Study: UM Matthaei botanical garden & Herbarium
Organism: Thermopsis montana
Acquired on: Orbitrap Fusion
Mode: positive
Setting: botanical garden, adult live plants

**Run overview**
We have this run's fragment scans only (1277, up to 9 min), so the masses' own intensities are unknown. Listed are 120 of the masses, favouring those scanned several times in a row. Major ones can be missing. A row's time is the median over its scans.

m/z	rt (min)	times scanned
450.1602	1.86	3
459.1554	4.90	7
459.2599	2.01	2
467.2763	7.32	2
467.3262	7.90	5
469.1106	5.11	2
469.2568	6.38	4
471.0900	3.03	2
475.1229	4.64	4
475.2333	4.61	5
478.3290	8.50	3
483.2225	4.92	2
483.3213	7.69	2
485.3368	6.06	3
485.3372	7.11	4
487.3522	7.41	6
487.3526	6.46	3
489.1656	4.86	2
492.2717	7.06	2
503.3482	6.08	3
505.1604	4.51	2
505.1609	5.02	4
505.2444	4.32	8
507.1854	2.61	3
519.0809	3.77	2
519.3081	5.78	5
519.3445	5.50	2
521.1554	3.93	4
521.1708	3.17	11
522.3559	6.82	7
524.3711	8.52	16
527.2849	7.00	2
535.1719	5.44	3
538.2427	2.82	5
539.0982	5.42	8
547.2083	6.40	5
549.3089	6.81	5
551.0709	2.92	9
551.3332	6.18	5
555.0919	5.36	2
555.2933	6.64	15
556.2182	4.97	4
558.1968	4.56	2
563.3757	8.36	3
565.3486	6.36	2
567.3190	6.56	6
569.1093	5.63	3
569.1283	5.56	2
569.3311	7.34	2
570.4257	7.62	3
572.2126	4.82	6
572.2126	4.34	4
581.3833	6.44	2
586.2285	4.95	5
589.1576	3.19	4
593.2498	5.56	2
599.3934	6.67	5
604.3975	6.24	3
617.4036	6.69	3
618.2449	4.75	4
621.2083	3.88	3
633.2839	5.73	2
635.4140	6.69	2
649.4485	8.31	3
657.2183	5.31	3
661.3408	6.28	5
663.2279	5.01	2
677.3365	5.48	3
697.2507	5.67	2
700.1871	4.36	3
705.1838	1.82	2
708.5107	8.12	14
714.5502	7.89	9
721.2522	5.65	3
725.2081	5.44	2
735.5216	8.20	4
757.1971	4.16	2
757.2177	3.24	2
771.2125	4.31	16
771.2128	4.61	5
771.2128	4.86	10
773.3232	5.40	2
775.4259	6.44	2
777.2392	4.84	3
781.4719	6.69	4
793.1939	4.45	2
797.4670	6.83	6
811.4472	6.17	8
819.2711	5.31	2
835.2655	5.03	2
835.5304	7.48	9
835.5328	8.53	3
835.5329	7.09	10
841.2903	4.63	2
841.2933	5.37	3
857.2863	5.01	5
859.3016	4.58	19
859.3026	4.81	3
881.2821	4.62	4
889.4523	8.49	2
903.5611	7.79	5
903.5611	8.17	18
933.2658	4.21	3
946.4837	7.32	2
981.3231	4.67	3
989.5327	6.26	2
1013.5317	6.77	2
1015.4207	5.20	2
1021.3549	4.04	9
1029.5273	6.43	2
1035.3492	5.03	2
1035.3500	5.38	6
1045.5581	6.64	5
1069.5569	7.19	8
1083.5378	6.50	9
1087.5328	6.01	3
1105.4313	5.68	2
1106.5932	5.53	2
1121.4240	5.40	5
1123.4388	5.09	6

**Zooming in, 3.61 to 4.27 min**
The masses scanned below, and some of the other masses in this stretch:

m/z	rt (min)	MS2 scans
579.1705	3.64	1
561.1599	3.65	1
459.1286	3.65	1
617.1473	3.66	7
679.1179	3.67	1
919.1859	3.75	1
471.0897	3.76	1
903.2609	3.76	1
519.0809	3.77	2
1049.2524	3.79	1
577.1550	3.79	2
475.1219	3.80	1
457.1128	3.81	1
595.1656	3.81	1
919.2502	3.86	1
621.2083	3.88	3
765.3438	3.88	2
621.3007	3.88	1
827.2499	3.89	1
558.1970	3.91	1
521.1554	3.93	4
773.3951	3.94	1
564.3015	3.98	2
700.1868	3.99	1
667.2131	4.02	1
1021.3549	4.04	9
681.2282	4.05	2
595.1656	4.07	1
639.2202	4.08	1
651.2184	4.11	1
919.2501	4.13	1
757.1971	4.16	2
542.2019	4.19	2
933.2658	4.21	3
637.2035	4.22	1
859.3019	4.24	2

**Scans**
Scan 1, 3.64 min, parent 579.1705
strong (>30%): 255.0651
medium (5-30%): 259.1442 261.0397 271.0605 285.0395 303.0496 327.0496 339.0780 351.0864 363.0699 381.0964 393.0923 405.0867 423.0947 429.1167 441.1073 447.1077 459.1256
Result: Likely formula C27H30O14 ([M+H]+, ion C27H31O14+).
Peak assignments:
447.1077: C25H19O8+
429.1167: C22H21O9+ (loss of C5H10O5)
423.0947: C19H19O11+ (loss of C8H12O3)
381.0964: C21H17O7+ (loss of C6H14O7)
363.0699: C17H15O9+
351.0864: C20H15O6+
339.0780: C8H19O14+
327.0496: C17H11O7+
303.0496: C15H11O7+
285.0395: C15H9O6+
271.0605: C15H11O5+
261.0397: C13H9O6+
255.0651: C15H11O4+
Structure candidates for C27H30O14 [M+H]+, most likely first:
O=c1c(-c2ccc(O)cc2)coc2cc(OC3OC(CO)C(OC4OC(CO)C(O)C(O)C4O)C(O)C3O)ccc12 0.15
something else 0.85

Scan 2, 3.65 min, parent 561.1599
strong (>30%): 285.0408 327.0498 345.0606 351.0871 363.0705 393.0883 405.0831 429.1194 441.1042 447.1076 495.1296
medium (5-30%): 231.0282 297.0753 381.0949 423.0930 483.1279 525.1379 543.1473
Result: Comes out with scan 1, and together they fit one molecule, C27H30O14, as [M+H]+ there and [M+H-H2O]+ here. The ion is then C27H29O13+.
Peak assignments:
525.1379: C27H25O11+ (loss of 2 H2O)
495.1296: C26H23O10+
483.1279: C25H23O10+ (loss of C2H6O3)
447.1076: C25H19O8+
441.1042: C19H21O12+ (loss of C8H8O)
429.1194: C22H21O9+ (loss of C5H8O4)
423.0930: C19H19O11+ (loss of C8H10O2)
405.0831: C19H17O10+ (loss of C8H12O3)
363.0705: C17H15O9+ (loss of C10H14O4)
351.0871: C20H15O6+
345.0606: C17H13O8+
327.0498: C17H11O7+
297.0753: C17H13O5+
285.0408: C15H9O6+
231.0282: C12H7O5+

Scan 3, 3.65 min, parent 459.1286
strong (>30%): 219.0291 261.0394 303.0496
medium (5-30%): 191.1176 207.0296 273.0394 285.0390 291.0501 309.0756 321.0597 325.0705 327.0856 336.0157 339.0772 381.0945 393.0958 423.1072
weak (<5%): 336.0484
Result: Composition C23H23O10+; not identified further.
Peak assignments:
423.1072: C23H19O8+ (loss of 2 H2O)
393.0958: C22H17O7+
327.0856: C18H15O6+ (loss of C5H8O4)
325.0705: C18H13O6+ (loss of C5H10O4)
321.0597: C15H13O8+ (loss of C8H10O2)
309.0756: C18H13O5+ (loss of C5H10O5)
303.0496: C15H11O7+ (loss of C8H12O3)
291.0501: C14H11O7+ (loss of C9H12O3)
285.0390: C15H9O6+ (loss of C8H14O4)
273.0394: C14H9O6+ (loss of C9H14O4)
261.0394: C13H9O6+ (loss of C10H14O4)
219.0291: C11H7O5+
207.0296: C10H7O5+

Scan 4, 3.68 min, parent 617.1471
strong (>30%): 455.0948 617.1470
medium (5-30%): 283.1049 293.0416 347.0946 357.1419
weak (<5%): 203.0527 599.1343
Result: Likely formula C27H30O15 ([M+Na]+, ion C27H30NaO15+). A better scan would help confirm this.
Peak assignments:
617.1470: precursor
455.0948: C21H20NaO10+ (loss of C6H10O5)
347.0946: C12H20NaO10+
293.0416: C15H10NaO5+
203.0527: C6H12NaO6+
Structure candidates for C27H30O15 [M+Na]+, most likely first:
Oroxin B, O=c1cc(-c2ccccc2)oc2cc(OC3OC(COC4OC(CO)C(O)C(O)C4O)C(O)C(O)C3O)c(O)c(O)c12 0.09
genistin 7-gentiobioside, O=c1c(-c2ccc(O)cc2)coc2cc(OC3OC(COC4OC(CO)C(O)C(O)C4O)C(O)C(O)C3O)cc(O)c12 0.04
something else 0.87

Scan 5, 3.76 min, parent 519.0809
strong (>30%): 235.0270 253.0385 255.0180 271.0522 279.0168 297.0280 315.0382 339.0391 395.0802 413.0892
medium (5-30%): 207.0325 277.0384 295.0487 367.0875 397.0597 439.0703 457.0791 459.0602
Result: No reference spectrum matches. No formula scored well. Precursor loses C2H4O2 to 459.0602.

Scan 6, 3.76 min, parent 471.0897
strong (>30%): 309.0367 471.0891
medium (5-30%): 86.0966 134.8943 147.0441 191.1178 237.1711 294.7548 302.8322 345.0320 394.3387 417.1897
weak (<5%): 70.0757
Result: Composition C21H20NaO11+; not identified further.
Peak assignments:
471.0891: precursor
309.0367: C15H10NaO6+ (loss of C6H10O5)
147.0441: C9H7O2+

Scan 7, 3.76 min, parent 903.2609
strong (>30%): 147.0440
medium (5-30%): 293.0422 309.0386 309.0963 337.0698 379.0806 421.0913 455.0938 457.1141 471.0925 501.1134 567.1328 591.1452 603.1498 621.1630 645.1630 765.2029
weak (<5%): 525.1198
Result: Tentatively O=C(C=Cc1ccc(O)cc1)OCC1OC(OC2C(c3c(O)cc4oc(-c5ccc(OC6OC(CO)C(O)C(O)C6O)cc5)cc(=O)c4c3O)OC(CO)C(O)C2O)C(O)C(O)C1O or a related isomer (C42H46O22, [M+H]+). Class: Flavonoids. A better scan would help confirm this.
Peak assignments:
765.2029: C38H37O17+ (loss of C4H10O5)
645.1630: C34H29O13+
621.1630: C32H29O13+
603.1498: C32H27O12+
567.1328: C25H27O15+
525.1198: C30H21O9+
471.0925: C23H19O11+
457.1141: C23H21O10+
421.0913: C23H17O8+
379.0806: C21H15O7+
337.0698: C19H13O6+
309.0963: C15H17O7+
309.0386: C17H9O6+
147.0440: C9H7O2+
Structure candidates for C42H46O22 [M+H]+, most likely first:
O=C(C=Cc1ccc(O)cc1)OCC1OC(OC2C(c3c(O)cc4oc(-c5ccc(OC6OC(CO)C(O)C(O)C6O)cc5)cc(=O)c4c3O)OC(CO)C(O)C2O)C(O)C(O)C1O 0.23
something else 0.77

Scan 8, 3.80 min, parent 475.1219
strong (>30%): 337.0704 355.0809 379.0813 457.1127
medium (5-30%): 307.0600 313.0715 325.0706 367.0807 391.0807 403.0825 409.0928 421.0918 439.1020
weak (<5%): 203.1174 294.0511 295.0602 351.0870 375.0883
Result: Likely formula C23H22O11 ([M+H]+, ion C23H23O11+).
Peak assignments:
457.1127: C23H21O10+ (loss of H2O)
439.1020: C23H19O9+ (loss of 2 H2O)
421.0918: C23H17O8+ (loss of 3 H2O)
409.0928: C22H17O8+
403.0825: C23H15O7+
391.0807: C22H15O7+
379.0813: C21H15O7+
367.0807: C20H15O7+ (loss of C3H8O4)
355.0809: C19H15O7+ (loss of C4H8O4)
337.0704: C19H13O6+ (loss of C4H10O5)
325.0706: C18H13O6+ (loss of C5H10O5)
313.0715: C17H13O6+ (loss of C6H10O5)
307.0600: C18H11O5+ (loss of C5H12O6)

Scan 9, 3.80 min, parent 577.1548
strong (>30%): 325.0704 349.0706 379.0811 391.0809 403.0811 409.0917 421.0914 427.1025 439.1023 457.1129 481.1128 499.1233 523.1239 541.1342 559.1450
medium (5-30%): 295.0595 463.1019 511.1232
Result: Composition C27H29O14+; not identified further.
Peak assignments:
559.1450: C27H27O13+ (loss of H2O)
541.1342: C27H25O12+ (loss of 2 H2O)
523.1239: C27H23O11+ (loss of 3 H2O)
511.1232: C26H23O11+
499.1233: C25H23O11+ (loss of C2H6O3)
481.1128: C25H21O10+
463.1019: C25H19O9+
457.1129: C23H21O10+ (loss of C4H8O4)
439.1023: C23H19O9+ (loss of C4H10O5)
427.1025: C22H19O9+ (loss of C5H10O5)
409.0917: C22H17O8+ (loss of C5H12O6)
379.0811: C21H15O7+ (loss of C6H14O7)
349.0706: C20H13O6+
325.0704: C18H13O6+
295.0595: C17H11O5+
Structure candidates for C27H30O15 [M+H-H2O]+, most likely first:
Vicenin 2, O=c1cc(-c2ccc(O)cc2)oc2c(C3OC(CO)C(O)C(O)C3O)c(O)c(C3OC(CO)C(O)C(O)C3O)c(O)c12 0.20
O=c1c(-c2ccc(O)cc2)coc2c(C3OC(CO)C(O)C(O)C3O)c(O)c(C3OC(CO)C(O)C(O)C3O)c(O)c12 0.06
something else 0.74

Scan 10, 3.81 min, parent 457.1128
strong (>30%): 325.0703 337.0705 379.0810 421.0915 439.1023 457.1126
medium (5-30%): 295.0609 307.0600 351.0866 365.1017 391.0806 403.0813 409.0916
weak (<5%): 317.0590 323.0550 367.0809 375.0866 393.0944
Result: Elutes with scan 8, and the two masses fit one molecule, C23H22O11, as [M+H]+ there and [M+H-H2O]+ here. That would make the ion C23H21O10+.
Peak assignments:
457.1126: precursor
439.1023: C23H19O9+ (loss of H2O)
421.0915: C23H17O8+ (loss of 2 H2O)
409.0916: C22H17O8+ (loss of CH4O2)
403.0813: C23H15O7+ (loss of 3 H2O)
391.0806: C22H15O7+
379.0810: C21H15O7+ (loss of C2H6O3)
375.0866: C22H15O6+
367.0809: C20H15O7+ (loss of C3H6O3)
365.1017: C21H17O6+ (loss of C2H4O4)
351.0866: C20H15O6+ (loss of C3H6O4)
337.0705: C19H13O6+ (loss of C4H8O4)
325.0703: C18H13O6+ (loss of C5H8O4)
307.0600: C18H11O5+ (loss of C5H10O5)
295.0609: C17H11O5+ (loss of C6H10O5)

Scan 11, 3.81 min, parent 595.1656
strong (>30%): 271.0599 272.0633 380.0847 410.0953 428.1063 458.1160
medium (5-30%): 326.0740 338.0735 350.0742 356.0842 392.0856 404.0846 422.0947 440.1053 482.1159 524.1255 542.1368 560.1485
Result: Best ion formula, uncertain: C27H31O15+.

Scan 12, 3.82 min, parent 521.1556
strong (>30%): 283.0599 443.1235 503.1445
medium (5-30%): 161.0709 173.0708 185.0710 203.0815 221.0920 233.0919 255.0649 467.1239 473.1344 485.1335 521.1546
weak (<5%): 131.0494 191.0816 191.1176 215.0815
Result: Likely formula C27H24N2O9 ([M+H]+, ion C27H25N2O9+).
Peak assignments:
521.1546: precursor
503.1445: C27H23N2O8+ (loss of H2O)
485.1335: C27H21N2O7+ (loss of 2 H2O)
473.1344: C26H21N2O7+ (loss of CH4O2)
467.1239: C27H19N2O6+ (loss of 3 H2O)
443.1235: C25H19N2O6+ (loss of C2H6O3)
283.0599: C16H11O5+
255.0649: C15H11O4+
233.0919: C12H13N2O3+
221.0920: C11H13N2O3+
203.0815: C11H11N2O2+
185.0710: C11H9N2O+
173.0708: C10H9N2O+
161.0709: C9H9N2O+

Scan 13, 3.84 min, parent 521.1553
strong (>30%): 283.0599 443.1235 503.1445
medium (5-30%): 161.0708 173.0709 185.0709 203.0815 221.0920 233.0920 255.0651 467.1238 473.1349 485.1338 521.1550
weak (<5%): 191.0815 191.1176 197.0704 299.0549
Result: Likely formula C27H24N2O9 ([M+H]+, ion C27H25N2O9+).
Peak assignments:
521.1550: precursor
503.1445: C27H23N2O8+ (loss of H2O)
485.1338: C27H21N2O7+ (loss of 2 H2O)
473.1349: C26H21N2O7+ (loss of CH4O2)
467.1238: C27H19N2O6+ (loss of 3 H2O)
443.1235: C25H19N2O6+ (loss of C2H6O3)
283.0599: C16H11O5+
255.0651: C15H11O4+
233.0920: C12H13N2O3+
221.0920: C11H13N2O3+
203.0815: C11H11N2O2+
185.0709: C11H9N2O+
173.0709: C10H9N2O+
161.0708: C9H9N2O+

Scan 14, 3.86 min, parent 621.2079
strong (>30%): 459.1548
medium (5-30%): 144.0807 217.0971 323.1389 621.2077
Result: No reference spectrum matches. Formula candidates: C32H33N2O11+, score 0.12. Precursor loses C6H10O5 to 459.1548. Fragments with one fitting formula: 144.0807 C10H10N+.

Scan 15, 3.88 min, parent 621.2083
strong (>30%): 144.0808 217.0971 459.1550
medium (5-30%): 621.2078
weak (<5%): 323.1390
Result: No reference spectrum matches. Formula candidates: C32H33N2O11+, score 0.12. Precursor loses C6H10O5 to 459.1550. Fragments with one fitting formula: 144.0808 C10H10N+.

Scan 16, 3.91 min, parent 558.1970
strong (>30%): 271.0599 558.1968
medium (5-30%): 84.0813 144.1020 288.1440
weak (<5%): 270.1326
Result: Composition C28H32NO11+; not identified further.
Peak assignments:
558.1968: precursor
288.1440: C13H22NO6+
271.0599: C15H11O5+
144.1020: C7H14NO2+
84.0813: C5H10N+

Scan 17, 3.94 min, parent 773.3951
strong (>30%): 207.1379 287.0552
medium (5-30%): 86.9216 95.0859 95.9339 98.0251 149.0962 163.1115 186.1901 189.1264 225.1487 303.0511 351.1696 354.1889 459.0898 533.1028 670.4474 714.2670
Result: Best ion formula, uncertain: C38H61O16+.
Peak assignments:
303.0511: C15H11O7+
287.0552: C15H11O6+
225.1487: C13H21O3+
207.1379: C13H19O2+
163.1115: C11H15O+
149.0962: C10H13O+
95.0859: C7H11+

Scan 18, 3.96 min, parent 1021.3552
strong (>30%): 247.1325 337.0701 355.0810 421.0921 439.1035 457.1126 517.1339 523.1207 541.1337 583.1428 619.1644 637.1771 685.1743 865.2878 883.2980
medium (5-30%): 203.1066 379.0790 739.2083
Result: Likely formula C48H60O24 ([M+H]+, ion C48H61O24+).
Peak assignments:
739.2083: C33H39O19+
685.1743: C33H33O16+
637.1771: C29H33O16+
619.1644: C29H31O15+
583.1428: C29H27O13+
517.1339: C25H25O12+
457.1126: C23H21O10+
439.1035: C23H19O9+
421.0921: C23H17O8+
355.0810: C19H15O7+
337.0701: C19H13O6+
247.1325: C15H19O3+
203.1066: C13H15O2+

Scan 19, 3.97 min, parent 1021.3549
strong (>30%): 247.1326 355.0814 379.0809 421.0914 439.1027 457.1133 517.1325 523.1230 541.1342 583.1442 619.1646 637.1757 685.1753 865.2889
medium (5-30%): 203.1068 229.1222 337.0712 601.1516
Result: Likely formula C48H60O24 ([M+H]+, ion C48H61O24+).
Peak assignments:
685.1753: C33H33O16+
637.1757: C29H33O16+
619.1646: C29H31O15+
583.1442: C29H27O13+
517.1325: C25H25O12+
457.1133: C23H21O10+
439.1027: C23H19O9+
421.0914: C23H17O8+
379.0809: C21H15O7+
355.0814: C19H15O7+
337.0712: C19H13O6+
247.1326: C15H19O3+
229.1222: C15H17O2+
203.1068: C13H15O2+

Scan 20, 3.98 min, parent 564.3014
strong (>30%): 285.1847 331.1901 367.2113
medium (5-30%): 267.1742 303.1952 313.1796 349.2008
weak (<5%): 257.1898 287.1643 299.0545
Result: Likely formula C26H42O12 ([M+NH4]+, ion C26H46NO12+). Class: Prenol lipids.
Peak assignments:
367.2113: C20H31O6+ (loss of C6H15NO6)
303.1952: C19H27O3+
287.1643: C18H23O3+
285.1847: C19H25O2+
267.1742: C19H23O+
257.1898: C18H25O+

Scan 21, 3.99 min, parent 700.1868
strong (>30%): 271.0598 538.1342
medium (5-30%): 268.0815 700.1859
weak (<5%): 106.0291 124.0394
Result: Likely formula C33H33NO16 ([M+H]+, ion C33H34NO16+).
Peak assignments:
700.1859: precursor
538.1342: C27H24NO11+ (loss of C6H10O5)
271.0598: C15H11O5+
268.0815: C12H14NO6+
Structure candidates for C33H33NO16 [M+H]+, most likely first:
O=C(OCC1OC(Oc2ccc(-c3coc4cc(OC5OC(CO)C(O)C(O)C5O)cc(O)c4c3=O)cc2)C(O)C(O)C1O)c1cccnc1 (in silico) 0.11
O=C(OCC1OC(Oc2ccc(-c3cc(=O)c4c(O)cc(OC5OC(CO)C(O)C(O)C5O)cc4o3)cc2)C(O)C(O)C1O)c1cccnc1 (in silico) 0.03
something else 0.86

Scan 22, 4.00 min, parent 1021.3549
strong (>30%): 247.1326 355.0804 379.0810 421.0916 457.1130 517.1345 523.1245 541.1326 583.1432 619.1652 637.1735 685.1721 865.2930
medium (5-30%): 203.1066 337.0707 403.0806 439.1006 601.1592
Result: Likely formula C48H60O24 ([M+H]+, ion C48H61O24+).
Peak assignments:
619.1652: C29H31O15+
601.1592: C22H33O19+
583.1432: C29H27O13+
517.1345: C25H25O12+
457.1130: C23H21O10+
439.1006: C23H19O9+
421.0916: C23H17O8+
403.0806: C23H15O7+
379.0810: C21H15O7+
355.0804: C19H15O7+
337.0707: C19H13O6+
247.1326: C15H19O3+
203.1066: C13H15O2+

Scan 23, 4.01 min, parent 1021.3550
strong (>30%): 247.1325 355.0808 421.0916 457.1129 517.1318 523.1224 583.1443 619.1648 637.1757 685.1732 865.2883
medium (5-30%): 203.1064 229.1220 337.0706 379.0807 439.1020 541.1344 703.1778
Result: Likely formula C48H60O24 ([M+H]+, ion C48H61O24+).
Peak assignments:
637.1757: C29H33O16+
619.1648: C29H31O15+
583.1443: C29H27O13+
517.1318: C25H25O12+
457.1129: C23H21O10+
439.1020: C23H19O9+
421.0916: C23H17O8+
379.0807: C21H15O7+
355.0808: C19H15O7+
337.0706: C19H13O6+
247.1325: C15H19O3+
229.1220: C15H17O2+
203.1064: C13H15O2+

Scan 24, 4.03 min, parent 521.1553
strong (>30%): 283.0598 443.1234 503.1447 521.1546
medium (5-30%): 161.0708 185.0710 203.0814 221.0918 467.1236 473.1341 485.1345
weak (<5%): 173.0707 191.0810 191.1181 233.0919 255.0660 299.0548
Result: Likely formula C27H24N2O9 ([M+H]+, ion C27H25N2O9+).
Peak assignments:
521.1546: precursor
503.1447: C27H23N2O8+ (loss of H2O)
485.1345: C27H21N2O7+ (loss of 2 H2O)
473.1341: C26H21N2O7+ (loss of CH4O2)
467.1236: C27H19N2O6+ (loss of 3 H2O)
443.1234: C25H19N2O6+ (loss of C2H6O3)
283.0598: C16H11O5+
221.0918: C11H13N2O3+
203.0814: C11H11N2O2+
185.0710: C11H9N2O+
161.0708: C9H9N2O+

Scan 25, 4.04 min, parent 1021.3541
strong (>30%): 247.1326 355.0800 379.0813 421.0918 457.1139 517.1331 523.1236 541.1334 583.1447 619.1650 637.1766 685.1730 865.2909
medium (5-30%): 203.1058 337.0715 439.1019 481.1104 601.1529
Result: Likely formula C48H60O24 ([M+H]+, ion C48H61O24+).
Peak assignments:
637.1766: C29H33O16+
619.1650: C29H31O15+
601.1529: C29H29O14+
583.1447: C29H27O13+
517.1331: C25H25O12+
457.1139: C23H21O10+
439.1019: C23H19O9+
421.0918: C23H17O8+
379.0813: C21H15O7+
355.0800: C19H15O7+
337.0715: C19H13O6+
247.1326: C15H19O3+
203.1058: C13H15O2+

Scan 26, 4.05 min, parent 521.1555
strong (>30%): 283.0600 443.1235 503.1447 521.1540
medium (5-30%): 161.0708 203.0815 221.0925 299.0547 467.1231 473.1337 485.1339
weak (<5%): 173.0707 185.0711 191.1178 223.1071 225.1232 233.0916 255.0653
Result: Likely formula C27H24N2O9 ([M+H]+, ion C27H25N2O9+).
Peak assignments:
521.1540: precursor
503.1447: C27H23N2O8+ (loss of H2O)
485.1339: C27H21N2O7+ (loss of 2 H2O)
473.1337: C26H21N2O7+ (loss of CH4O2)
467.1231: C27H19N2O6+ (loss of 3 H2O)
443.1235: C25H19N2O6+ (loss of C2H6O3)
299.0547: C16H11O6+
283.0600: C16H11O5+
221.0925: C11H13N2O3+
203.0815: C11H11N2O2+
161.0708: C9H9N2O+

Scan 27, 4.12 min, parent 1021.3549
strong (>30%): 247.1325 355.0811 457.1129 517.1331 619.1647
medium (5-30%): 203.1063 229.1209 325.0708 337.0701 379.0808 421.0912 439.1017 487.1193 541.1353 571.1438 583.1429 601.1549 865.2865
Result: Likely formula C48H60O24 ([M+H]+, ion C48H61O24+).
Peak assignments:
619.1647: C29H31O15+
601.1549: C29H29O14+
583.1429: C29H27O13+
571.1438: C28H27O13+
517.1331: C25H25O12+
487.1193: C31H19O6+
457.1129: C23H21O10+
439.1017: C23H19O9+
421.0912: C23H17O8+
379.0808: C21H15O7+
355.0811: C19H15O7+
337.0701: C19H13O6+
325.0708: C18H13O6+
247.1325: C15H19O3+
203.1063: C13H15O2+

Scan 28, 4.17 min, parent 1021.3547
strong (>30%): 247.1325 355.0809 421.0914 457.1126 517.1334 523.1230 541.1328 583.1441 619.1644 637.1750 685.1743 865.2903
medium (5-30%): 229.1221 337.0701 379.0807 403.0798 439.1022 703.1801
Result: Likely formula C48H60O24 ([M+H]+, ion C48H61O24+).
Peak assignments:
685.1743: C33H33O16+
637.1750: C29H33O16+
619.1644: C29H31O15+
583.1441: C29H27O13+
517.1334: C25H25O12+
457.1126: C23H21O10+
439.1022: C23H19O9+
421.0914: C23H17O8+
403.0798: C23H15O7+
379.0807: C21H15O7+
355.0809: C19H15O7+
337.0701: C19H13O6+
247.1325: C15H19O3+
229.1221: C15H17O2+

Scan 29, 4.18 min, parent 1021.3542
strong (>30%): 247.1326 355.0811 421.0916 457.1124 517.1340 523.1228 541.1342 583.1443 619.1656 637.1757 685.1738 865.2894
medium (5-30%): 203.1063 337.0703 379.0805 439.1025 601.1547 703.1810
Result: Likely formula C48H60O24 ([M+H]+, ion C48H61O24+).
Peak assignments:
685.1738: C33H33O16+
637.1757: C29H33O16+
619.1656: C29H31O15+
601.1547: C29H29O14+
583.1443: C29H27O13+
517.1340: C25H25O12+
457.1124: C23H21O10+
439.1025: C23H19O9+
421.0916: C23H17O8+
379.0805: C21H15O7+
355.0811: C19H15O7+
337.0703: C19H13O6+
247.1326: C15H19O3+
203.1063: C13H15O2+

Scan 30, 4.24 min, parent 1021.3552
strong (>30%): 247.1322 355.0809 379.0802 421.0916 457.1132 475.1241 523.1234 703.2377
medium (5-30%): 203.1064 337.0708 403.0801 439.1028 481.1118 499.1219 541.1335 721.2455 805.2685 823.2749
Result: Best ion formula, uncertain: C48H61O24+.
Peak assignments:
703.2377: C38H39O13+
499.1219: C25H23O11+
481.1118: C25H21O10+
475.1241: C23H23O11+
457.1132: C23H21O10+
439.1028: C23H19O9+
421.0916: C23H17O8+
403.0801: C23H15O7+
379.0802: C21H15O7+
355.0809: C19H15O7+
337.0708: C19H13O6+
247.1322: C15H19O3+
203.1064: C13H15O2+

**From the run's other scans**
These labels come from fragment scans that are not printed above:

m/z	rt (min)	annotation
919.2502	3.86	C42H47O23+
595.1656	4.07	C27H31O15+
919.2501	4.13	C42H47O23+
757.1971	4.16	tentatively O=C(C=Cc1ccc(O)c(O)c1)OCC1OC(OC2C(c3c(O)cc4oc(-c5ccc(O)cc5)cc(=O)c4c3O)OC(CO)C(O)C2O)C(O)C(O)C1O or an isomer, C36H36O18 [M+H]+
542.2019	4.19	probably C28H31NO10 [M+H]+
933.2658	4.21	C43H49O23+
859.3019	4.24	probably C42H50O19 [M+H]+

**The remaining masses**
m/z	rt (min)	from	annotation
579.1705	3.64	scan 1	probably C27H30O14 [M+H]+
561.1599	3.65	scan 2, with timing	probably [M+H-H2O]+ of the molecule that gives 579.1705 (C27H30O14)
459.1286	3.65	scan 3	C23H23O10+
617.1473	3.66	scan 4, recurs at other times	probably C27H30O15 [M+Na]+ (perhaps background, or a peak's tail)
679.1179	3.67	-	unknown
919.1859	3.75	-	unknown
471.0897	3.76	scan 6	C21H20NaO11+
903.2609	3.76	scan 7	tentatively O=C(C=Cc1ccc(O)cc1)OCC1OC(OC2C(c3c(O)cc4oc(-c5ccc(OC6OC(CO)C(O)C(O)C6O)cc5)cc(=O)c4c3O)OC(CO)C(O)C2O)C(O)C(O)C1O or an isomer, C42H46O22 [M+H]+
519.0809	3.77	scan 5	unknown
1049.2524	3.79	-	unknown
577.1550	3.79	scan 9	C27H29O14+
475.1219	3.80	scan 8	probably C23H22O11 [M+H]+
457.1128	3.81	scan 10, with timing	probably [M+H-H2O]+ of the molecule that gives 475.1219 (C23H22O11)
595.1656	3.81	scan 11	tentatively C27H31O15+
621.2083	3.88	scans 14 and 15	unknown
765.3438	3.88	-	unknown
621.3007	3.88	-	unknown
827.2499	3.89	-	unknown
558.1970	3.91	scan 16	C28H32NO11+
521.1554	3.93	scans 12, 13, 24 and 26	probably C27H24N2O9 [M+H]+
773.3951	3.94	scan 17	tentatively C38H61O16+
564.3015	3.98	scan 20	probably C26H42O12 [M+NH4]+
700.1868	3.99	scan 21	probably C33H33NO16 [M+H]+
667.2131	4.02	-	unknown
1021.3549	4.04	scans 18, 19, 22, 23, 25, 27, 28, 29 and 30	probably C48H60O24 [M+H]+
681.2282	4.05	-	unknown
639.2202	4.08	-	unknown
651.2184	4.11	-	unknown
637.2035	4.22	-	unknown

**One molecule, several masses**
- At 3.64 min, 2 masses probably come from one molecule, C27H30O14: 579.1705 [M+H]+ and 561.1599 [M+H-H2O]+.
- At 3.80 min, 2 masses probably come from one molecule, C23H22O11: 475.1219 [M+H]+ and 457.1128 [M+H-H2O]+.